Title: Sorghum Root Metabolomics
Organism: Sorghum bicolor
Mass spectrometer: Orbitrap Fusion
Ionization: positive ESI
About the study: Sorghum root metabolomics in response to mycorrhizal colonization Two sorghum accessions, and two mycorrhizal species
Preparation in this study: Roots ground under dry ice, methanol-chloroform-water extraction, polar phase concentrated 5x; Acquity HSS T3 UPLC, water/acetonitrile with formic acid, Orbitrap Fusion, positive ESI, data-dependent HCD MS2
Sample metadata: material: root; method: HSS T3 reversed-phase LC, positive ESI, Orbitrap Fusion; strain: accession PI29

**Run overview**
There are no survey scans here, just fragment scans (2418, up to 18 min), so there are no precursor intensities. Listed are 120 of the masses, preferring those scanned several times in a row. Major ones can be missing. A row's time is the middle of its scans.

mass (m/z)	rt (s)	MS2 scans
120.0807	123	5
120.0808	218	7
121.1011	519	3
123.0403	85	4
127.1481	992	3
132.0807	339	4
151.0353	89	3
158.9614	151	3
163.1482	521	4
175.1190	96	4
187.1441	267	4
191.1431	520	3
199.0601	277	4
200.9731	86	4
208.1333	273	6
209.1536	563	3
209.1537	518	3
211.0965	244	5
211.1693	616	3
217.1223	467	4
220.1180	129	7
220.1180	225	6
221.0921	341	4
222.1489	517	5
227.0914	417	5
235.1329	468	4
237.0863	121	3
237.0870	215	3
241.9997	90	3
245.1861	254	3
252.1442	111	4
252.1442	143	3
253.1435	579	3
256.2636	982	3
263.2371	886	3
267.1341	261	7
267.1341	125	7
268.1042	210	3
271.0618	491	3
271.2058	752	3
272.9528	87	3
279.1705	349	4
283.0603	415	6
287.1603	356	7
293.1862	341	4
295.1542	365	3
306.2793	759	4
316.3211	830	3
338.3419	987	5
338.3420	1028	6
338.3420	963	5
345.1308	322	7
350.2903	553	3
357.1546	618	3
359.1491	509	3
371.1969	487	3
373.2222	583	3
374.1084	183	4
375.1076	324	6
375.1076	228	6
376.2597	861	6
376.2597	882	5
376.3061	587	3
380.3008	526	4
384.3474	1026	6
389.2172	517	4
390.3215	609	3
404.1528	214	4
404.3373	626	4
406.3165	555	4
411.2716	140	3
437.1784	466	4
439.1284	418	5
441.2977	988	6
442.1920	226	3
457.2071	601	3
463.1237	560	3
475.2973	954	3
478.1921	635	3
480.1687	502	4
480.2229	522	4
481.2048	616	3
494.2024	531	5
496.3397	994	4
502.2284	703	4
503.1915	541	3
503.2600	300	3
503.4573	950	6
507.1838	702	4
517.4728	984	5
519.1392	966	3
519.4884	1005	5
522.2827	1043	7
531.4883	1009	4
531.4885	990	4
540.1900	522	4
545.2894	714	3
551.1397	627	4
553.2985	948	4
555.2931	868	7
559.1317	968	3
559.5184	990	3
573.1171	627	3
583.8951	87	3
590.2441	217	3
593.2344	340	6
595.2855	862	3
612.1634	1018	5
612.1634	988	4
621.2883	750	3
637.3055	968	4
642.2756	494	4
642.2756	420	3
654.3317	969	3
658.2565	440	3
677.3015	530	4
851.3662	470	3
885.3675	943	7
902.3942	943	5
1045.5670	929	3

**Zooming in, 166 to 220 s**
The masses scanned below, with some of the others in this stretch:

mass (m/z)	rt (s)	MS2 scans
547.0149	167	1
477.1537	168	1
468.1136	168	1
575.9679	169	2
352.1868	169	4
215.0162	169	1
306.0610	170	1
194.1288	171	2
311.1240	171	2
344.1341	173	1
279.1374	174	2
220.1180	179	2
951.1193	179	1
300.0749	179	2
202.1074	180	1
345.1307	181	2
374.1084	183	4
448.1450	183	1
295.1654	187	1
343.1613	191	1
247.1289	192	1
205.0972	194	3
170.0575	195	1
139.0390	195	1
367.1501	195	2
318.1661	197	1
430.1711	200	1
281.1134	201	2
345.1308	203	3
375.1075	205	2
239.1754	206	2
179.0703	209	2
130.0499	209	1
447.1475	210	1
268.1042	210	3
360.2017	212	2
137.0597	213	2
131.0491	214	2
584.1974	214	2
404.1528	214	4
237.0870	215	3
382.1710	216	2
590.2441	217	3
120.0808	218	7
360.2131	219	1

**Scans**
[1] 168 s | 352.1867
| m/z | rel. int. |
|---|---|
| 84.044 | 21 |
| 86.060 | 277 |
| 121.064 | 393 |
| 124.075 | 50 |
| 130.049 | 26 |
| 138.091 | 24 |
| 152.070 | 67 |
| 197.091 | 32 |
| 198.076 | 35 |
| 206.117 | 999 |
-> Likely formula C17H25N3O5 ([M+H]+, ion C17H26N3O5+). Class: Carboxylic acids and derivatives.
Ranked candidates for C17H25N3O5 [M+H]+:
NC(CCC(=O)NCCCC(=O)NCCc1ccc(O)cc1)C(=O)O (in silico) (0.22)
not listed (0.78)
Peaks:
206.117: C12H16NO2+
152.070: C8H10NO2+
124.075: C7H10NO+
121.064: C8H9O+
86.060: C4H8NO+

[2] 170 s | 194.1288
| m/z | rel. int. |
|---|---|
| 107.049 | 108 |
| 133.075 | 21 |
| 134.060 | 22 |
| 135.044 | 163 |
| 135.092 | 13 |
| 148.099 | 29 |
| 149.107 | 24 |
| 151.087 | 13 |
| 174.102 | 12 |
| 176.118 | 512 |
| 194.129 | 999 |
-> Composition C10H16N3O+; not identified further.
Peaks:
194.129: C10H16N3O+ precursor
176.118: C10H14N3+ loss of H2O
149.107: C9H13N2+ loss of CH3NO
134.060: C8H8NO+ loss of C2H8N2
133.075: C8H9N2+ loss of C2H7NO
107.049: C7H7O+ loss of C3H9N3

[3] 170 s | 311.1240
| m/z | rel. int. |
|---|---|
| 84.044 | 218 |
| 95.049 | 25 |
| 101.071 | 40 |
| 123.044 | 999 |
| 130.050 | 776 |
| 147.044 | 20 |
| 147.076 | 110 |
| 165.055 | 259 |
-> Likely formula C14H18N2O6 ([M+H]+, ion C14H19N2O6+). Class: Phenylpropanoic acids.
Ranked candidates for C14H18N2O6 [M+H]+:
NC(CCC(=O)NC(CC(=O)O)c1ccc(O)cc1)C(=O)O (in silico) (0.14)
not listed (0.86)
Peaks:
165.055: C9H9O3+
147.076: C5H11N2O3+
130.050: C5H8NO3+
123.044: C7H7O2+
84.044: C4H6NO+

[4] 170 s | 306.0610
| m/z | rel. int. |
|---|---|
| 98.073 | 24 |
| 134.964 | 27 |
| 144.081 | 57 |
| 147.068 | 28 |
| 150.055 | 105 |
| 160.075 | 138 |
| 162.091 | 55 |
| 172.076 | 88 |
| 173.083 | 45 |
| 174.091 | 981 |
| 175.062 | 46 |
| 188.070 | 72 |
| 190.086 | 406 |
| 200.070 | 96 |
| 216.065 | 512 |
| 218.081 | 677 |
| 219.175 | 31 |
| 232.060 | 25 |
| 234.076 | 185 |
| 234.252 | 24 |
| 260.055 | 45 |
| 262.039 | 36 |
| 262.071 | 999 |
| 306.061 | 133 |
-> Level 4: C14H12NO7+.
Peaks:
306.061: C14H12NO7+ precursor
262.071: C13H12NO5+ loss of CO2
260.055: C13H10NO5+ loss of CH2O2
234.076: C12H12NO4+ loss of C2O3
218.081: C12H12NO3+ loss of C2O4
216.065: C12H10NO3+ loss of C2H2O4
200.070: C12H10NO2+
190.086: C11H12NO2+
188.070: C11H10NO2+
174.091: C11H12NO+
172.076: C11H10NO+
160.075: C10H10NO+
150.055: C8H8NO2+
144.081: C10H10N+

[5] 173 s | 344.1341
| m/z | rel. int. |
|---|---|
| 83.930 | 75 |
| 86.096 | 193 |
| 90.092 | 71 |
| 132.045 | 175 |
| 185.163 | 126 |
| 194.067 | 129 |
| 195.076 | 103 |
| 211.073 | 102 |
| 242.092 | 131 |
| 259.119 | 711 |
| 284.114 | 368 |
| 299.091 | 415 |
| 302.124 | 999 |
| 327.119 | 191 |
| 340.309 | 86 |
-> Composition C15H22NO8+; not identified further. A better scan would help confirm this.

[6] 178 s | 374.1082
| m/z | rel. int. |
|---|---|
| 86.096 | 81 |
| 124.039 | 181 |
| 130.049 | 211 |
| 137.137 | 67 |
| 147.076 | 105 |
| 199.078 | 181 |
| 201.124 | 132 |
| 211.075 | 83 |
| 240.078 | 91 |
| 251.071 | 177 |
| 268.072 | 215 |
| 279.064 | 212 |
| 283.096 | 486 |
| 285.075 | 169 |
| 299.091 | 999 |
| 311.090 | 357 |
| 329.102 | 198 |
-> Composition C15H20NO10+; not identified further. A better scan would help confirm this. Much of the strong signal is not assigned to this ion.

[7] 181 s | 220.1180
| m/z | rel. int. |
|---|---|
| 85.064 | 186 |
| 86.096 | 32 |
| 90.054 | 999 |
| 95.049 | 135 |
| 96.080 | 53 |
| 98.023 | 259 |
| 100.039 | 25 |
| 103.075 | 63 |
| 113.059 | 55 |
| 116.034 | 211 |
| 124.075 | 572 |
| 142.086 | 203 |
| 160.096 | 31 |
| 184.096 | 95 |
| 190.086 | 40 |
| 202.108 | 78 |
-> Likely formula C9H17NO5 ([M+H]+, ion C9H18NO5+).
Ranked candidates for C9H17NO5 [M+H]+:
pantothenic acid, CC(C)(CO)C(O)C(=O)NCCC(=O)O (0.42)
not listed (0.58)
Peaks:
202.108: C9H16NO4+ loss of H2O
184.096: C9H14NO3+ loss of 2 H2O
142.086: C7H12NO2+ loss of C2H6O3
124.075: C7H10NO+
116.034: C4H6NO3+
113.059: C6H9O2+
103.075: C5H11O2+
98.023: C4H4NO2+
96.080: C6H10N+
95.049: C6H7O+
90.054: C3H8NO2+
85.064: C5H9O+

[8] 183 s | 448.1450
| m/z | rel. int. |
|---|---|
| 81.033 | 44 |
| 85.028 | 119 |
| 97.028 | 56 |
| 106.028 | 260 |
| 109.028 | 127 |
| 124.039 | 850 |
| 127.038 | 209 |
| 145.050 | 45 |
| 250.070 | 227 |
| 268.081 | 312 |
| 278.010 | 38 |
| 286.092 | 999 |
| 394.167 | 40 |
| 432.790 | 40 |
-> Composition C18H26NO12+; not identified further.
Peaks:
286.092: C12H16NO7+
268.081: C12H14NO6+
250.070: C12H12NO5+
127.038: C6H7O3+
124.039: C6H6NO2+
109.028: C6H5O2+
106.028: C6H4NO+
97.028: C5H5O2+
85.028: C4H5O2+
81.033: C5H5O+

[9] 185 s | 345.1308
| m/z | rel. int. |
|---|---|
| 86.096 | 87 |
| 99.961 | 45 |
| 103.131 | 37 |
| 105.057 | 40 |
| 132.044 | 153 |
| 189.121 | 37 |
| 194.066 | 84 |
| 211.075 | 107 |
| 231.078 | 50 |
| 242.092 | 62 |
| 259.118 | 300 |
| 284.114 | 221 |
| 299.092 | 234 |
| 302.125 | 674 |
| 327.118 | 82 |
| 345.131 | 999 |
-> Probably not a sample metabolite as such: calcium adduct ion, CaC11H26N2O6Na+.

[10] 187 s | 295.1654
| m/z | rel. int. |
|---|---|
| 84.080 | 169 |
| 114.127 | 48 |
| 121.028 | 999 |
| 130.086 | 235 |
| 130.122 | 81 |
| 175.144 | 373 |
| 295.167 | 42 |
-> Likely formula C15H22N2O4 ([M+H]+, ion C15H23N2O4+).
Peaks:
295.167: C15H23N2O4+ precursor
175.144: C8H19N2O2+
130.122: C7H16NO+
130.086: C6H12NO2+
121.028: C7H5O2+
114.127: C7H16N+
84.080: C5H10N+

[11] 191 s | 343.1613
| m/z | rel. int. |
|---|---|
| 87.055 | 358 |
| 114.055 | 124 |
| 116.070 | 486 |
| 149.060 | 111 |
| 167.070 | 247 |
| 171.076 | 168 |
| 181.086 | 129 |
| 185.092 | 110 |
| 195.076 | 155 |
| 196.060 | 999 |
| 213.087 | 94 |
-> Likely formula C14H22N4O6 ([M+H]+, ion C14H23N4O6+).
Ranked candidates for C14H22N4O6 [M+H]+:
CC(=O)NC(C)C(=O)NC(CC(N)=O)C(=O)N1CCCC1C(=O)O (in silico) (0.20)
not listed (0.80)
Peaks:
213.087: C9H13N2O4+
196.060: C9H10NO4+
195.076: C9H11N2O3+
185.092: C8H13N2O3+
181.086: C10H13O3+
171.076: C7H11N2O3+
167.070: C9H11O3+
149.060: C9H9O2+
116.070: C5H10NO2+
114.055: C5H8NO2+
87.055: C3H7N2O+

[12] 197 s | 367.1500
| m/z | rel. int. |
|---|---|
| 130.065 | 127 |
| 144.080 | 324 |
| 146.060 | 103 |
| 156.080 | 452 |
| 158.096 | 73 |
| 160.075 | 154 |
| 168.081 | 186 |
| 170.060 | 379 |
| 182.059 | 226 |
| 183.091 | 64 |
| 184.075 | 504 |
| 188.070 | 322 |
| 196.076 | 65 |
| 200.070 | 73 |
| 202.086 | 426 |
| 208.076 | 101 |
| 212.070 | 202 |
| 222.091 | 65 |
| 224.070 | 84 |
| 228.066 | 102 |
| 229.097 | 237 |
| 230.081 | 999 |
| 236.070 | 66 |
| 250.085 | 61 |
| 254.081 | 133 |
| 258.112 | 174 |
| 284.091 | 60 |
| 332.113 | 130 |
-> Formula C17H22N2O7, ion [M+H]+. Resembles 1-beta-D-Glucopyranosyl-L-tryptophan (NC(Cc1cn(C2OC(CO)C(O)C(O)C2O)c2ccccc12)C(=O)O) but not peak for peak; possibly an isomer. Compound class: Nucleosides, nucleotides, and analogues / Nucleoside and nucleotide analogues.
Peaks:
258.112: C15H16NO3+
230.081: C13H12NO3+
229.097: C13H13N2O2+
222.091: C15H12NO+
208.076: C14H10NO+
202.086: C12H12NO2+
200.070: C12H10NO2+
196.076: C13H10NO+
188.070: C11H10NO2+
184.075: C12H10NO+
183.091: C12H11N2+
182.059: C12H8NO+
170.060: C11H8NO+
168.081: C12H10N+
160.075: C10H10NO+
158.096: C11H12N+
156.080: C11H10N+
146.060: C9H8NO+
144.080: C10H10N+
130.065: C9H8N+

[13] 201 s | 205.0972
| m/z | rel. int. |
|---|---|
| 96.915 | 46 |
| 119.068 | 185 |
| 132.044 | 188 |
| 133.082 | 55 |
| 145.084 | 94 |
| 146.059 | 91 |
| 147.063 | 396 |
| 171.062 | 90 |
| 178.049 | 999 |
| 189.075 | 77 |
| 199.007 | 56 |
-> Composition C11H13N2O2+; not identified further. A better scan would help confirm this. Much of the strong signal is not assigned to this ion.

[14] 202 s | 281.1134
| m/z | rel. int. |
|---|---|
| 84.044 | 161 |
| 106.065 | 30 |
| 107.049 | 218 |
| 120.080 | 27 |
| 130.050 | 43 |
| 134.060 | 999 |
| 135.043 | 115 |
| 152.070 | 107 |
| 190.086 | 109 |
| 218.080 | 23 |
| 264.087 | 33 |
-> Likely formula C13H16N2O5 ([M+H]+, ion C13H17N2O5+).
Ranked candidates for C13H16N2O5 [M+H]+:
NC(CCC(=O)NCc1ccc(C(=O)O)cc1)C(=O)O (0.20)
NC(CCC(=O)NCC(=O)c1ccc(O)cc1)C(=O)O (in silico) (0.13)
2-[[4-(aminomethyl)benzoyl]amino]pentanedioic acid, NCc1ccc(C(=O)NC(CCC(=O)O)C(=O)O)cc1 (0.04)
not listed (0.63)
Peaks:
190.086: C11H12NO2+ loss of C2H5NO3
152.070: C8H10NO2+
135.043: C8H7O2+
134.060: C8H8NO+
130.050: C5H8NO3+
107.049: C7H7O+
84.044: C4H6NO+

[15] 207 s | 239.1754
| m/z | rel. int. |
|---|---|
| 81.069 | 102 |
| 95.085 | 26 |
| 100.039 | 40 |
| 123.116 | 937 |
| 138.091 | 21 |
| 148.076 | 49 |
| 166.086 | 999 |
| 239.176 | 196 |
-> Likely formula C13H22N2O2 ([M+H]+, ion C13H23N2O2+).
Ranked candidates for C13H22N2O2 [M+H]+:
1-(2,2,6,6-tetramethylpiperidin-4-yl)pyrrolidine-2,5-dione, CC1(C)CC(N2C(=O)CCC2=O)CC(C)(C)N1 (0.49)
1-(2,2,6,6-tetramethylpiperidin-4-yl)pyrrolidine-2,4-dione, CC1(C)CC(N2CC(=O)CC2=O)CC(C)(C)N1 (0.12)
3-(2,2,6,6-tetramethylpiperidin-4-yl)pyrrolidine-2,5-dione, CC1(C)CC(C2CC(=O)NC2=O)CC(C)(C)N1 (0.04)
not listed (0.35)
Peaks:
239.176: C13H23N2O2+ precursor
166.086: C9H12NO2+ loss of C4H11N
123.116: C9H15+
100.039: C4H6NO2+
81.069: C6H9+

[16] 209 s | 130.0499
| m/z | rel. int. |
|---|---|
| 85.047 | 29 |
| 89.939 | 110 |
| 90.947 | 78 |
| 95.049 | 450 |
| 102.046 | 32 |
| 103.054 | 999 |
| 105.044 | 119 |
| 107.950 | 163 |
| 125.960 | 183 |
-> Tentative composition C5H8NO3+. Much of the strong signal is not assigned to this ion.

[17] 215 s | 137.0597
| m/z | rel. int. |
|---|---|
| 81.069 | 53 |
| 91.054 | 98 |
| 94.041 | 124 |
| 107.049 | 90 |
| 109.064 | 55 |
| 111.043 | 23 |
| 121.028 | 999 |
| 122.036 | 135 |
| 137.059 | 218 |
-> Likely formula C8H8O2 ([M+H]+, ion C8H9O2+).
Ranked candidates for C8H8O2 [M+H]+:
4-Hydroxyphenylacetaldehyde, O=CCc1ccc(O)cc1 (0.14)
2'-Hydroxyacetophenone, CC(=O)c1ccccc1O (0.03)
2-Methoxybenzaldehyde, COc1ccccc1C=O (0.03)
not listed (0.80)
Peaks:
137.059: C8H9O2+ precursor
122.036: C7H6O2+•
121.028: C7H5O2+ loss of CH4
109.064: C7H9O+ loss of CO
107.049: C7H7O+ loss of CH2O
94.041: C6H6O+•
91.054: C7H7+ loss of CH2O2
81.069: C6H9+ loss of C2O2

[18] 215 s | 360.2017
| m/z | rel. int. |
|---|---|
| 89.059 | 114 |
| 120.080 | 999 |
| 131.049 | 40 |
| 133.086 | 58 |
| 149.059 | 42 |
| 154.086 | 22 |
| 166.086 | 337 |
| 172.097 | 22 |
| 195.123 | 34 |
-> Precursor ion composition C17H30NO7+; no structure assigned.
Peaks:
166.086: C9H12NO2+
149.059: C9H9O2+
133.086: C6H13O3+
131.049: C9H7O+
89.059: C4H9O2+

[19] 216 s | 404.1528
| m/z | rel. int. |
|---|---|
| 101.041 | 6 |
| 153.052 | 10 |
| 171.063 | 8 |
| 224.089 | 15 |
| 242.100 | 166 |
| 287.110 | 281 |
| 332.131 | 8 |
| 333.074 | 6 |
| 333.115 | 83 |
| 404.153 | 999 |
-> Likely formula C15H27NO10 ([M+Na]+, ion C15H27NNaO10+).
Ranked candidates for C15H27NO10 [M+Na]+:
CC(C)(COC1OC(CO)C(O)C(O)C1O)C(O)C(=O)NCCC(=O)O (0.19)
not listed (0.81)
Peaks:
404.153: C15H27NNaO10+ precursor
333.115: C12H22NaO9+ loss of C3H5NO
287.110: C11H20NaO7+
242.100: C9H17NNaO5+
224.089: C9H15NNaO4+

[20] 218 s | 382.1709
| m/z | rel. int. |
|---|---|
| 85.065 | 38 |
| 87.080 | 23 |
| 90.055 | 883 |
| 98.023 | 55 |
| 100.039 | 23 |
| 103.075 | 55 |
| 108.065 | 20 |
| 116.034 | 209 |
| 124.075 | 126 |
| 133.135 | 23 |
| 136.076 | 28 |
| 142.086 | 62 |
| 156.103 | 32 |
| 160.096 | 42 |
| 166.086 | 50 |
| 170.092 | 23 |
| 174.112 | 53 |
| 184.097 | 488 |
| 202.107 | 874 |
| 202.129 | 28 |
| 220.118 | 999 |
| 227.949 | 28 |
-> Elutes with scan 19, and together they fit one molecule, C15H27NO10, as [M+Na]+ there and [M+H]+ here. So this ion is probably C15H28NO10+.
Peaks:
220.118: C9H18NO5+
202.107: C9H16NO4+
184.097: C9H14NO3+
174.112: C8H16NO3+
166.086: C9H12NO2+
160.096: C7H14NO3+
142.086: C7H12NO2+
124.075: C7H10NO+
116.034: C4H6NO3+
103.075: C5H11O2+
98.023: C4H4NO2+
90.055: C3H8NO2+

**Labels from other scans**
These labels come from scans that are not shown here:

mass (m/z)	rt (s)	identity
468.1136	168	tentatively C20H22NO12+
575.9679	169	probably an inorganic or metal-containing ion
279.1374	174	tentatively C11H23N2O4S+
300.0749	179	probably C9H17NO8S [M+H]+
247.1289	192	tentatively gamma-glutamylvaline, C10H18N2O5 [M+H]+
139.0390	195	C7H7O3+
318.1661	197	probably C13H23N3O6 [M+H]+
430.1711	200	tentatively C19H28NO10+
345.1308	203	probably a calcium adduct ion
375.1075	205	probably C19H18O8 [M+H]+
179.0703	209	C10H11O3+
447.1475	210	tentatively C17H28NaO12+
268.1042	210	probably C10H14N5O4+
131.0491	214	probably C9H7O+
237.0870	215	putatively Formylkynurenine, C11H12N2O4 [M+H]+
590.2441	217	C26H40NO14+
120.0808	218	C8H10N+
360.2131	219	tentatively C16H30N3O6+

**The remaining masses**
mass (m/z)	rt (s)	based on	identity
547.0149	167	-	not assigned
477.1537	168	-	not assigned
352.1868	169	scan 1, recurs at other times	probably C17H25N3O5 [M+H]+ (perhaps background, or a peak's tail)
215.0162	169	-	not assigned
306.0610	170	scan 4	C14H12NO7+
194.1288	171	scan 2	C10H16N3O+
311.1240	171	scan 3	probably C14H18N2O6 [M+H]+
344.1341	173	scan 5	probably C15H22NO8+
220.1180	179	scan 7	probably C9H17NO5 [M+H]+
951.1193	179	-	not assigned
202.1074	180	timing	probably [M+H-H2O]+ of the molecule that gives 220.1180 (C9H17NO5)
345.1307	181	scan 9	probably a calcium adduct ion
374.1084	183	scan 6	probably C15H20NO10+ (the spectrum may be mixed)
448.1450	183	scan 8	C18H26NO12+
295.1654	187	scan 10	probably C15H22N2O4 [M+H]+
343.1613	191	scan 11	probably C14H22N4O6 [M+H]+
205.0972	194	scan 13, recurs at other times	probably C11H13N2O2+ (the spectrum may be mixed) (perhaps background, or a peak's tail)
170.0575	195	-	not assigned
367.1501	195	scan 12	tentatively 1-beta-D-Glucopyranosyl-L-tryptophan or an isomer, C17H22N2O7 [M+H]+
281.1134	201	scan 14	probably C13H16N2O5 [M+H]+
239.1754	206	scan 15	probably C13H22N2O2 [M+H]+
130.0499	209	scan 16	tentatively C5H8NO3+ (the spectrum may be mixed)
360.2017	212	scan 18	C17H30NO7+
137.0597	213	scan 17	probably C8H8O2 [M+H]+
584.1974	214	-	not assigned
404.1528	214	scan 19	probably C15H27NO10 [M+Na]+
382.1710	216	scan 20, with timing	probably [M+H]+ of the molecule that gives 404.1528 (C15H27NO10)

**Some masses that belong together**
- At 179 s, 2 masses probably come from one molecule, C9H17NO5: 220.1180 [M+H]+ and 202.1074 [M+H-H2O]+.
- At 214 s, 2 masses probably come from one molecule, C15H27NO10: 404.1528 [M+Na]+ and 382.1710 [M+H]+.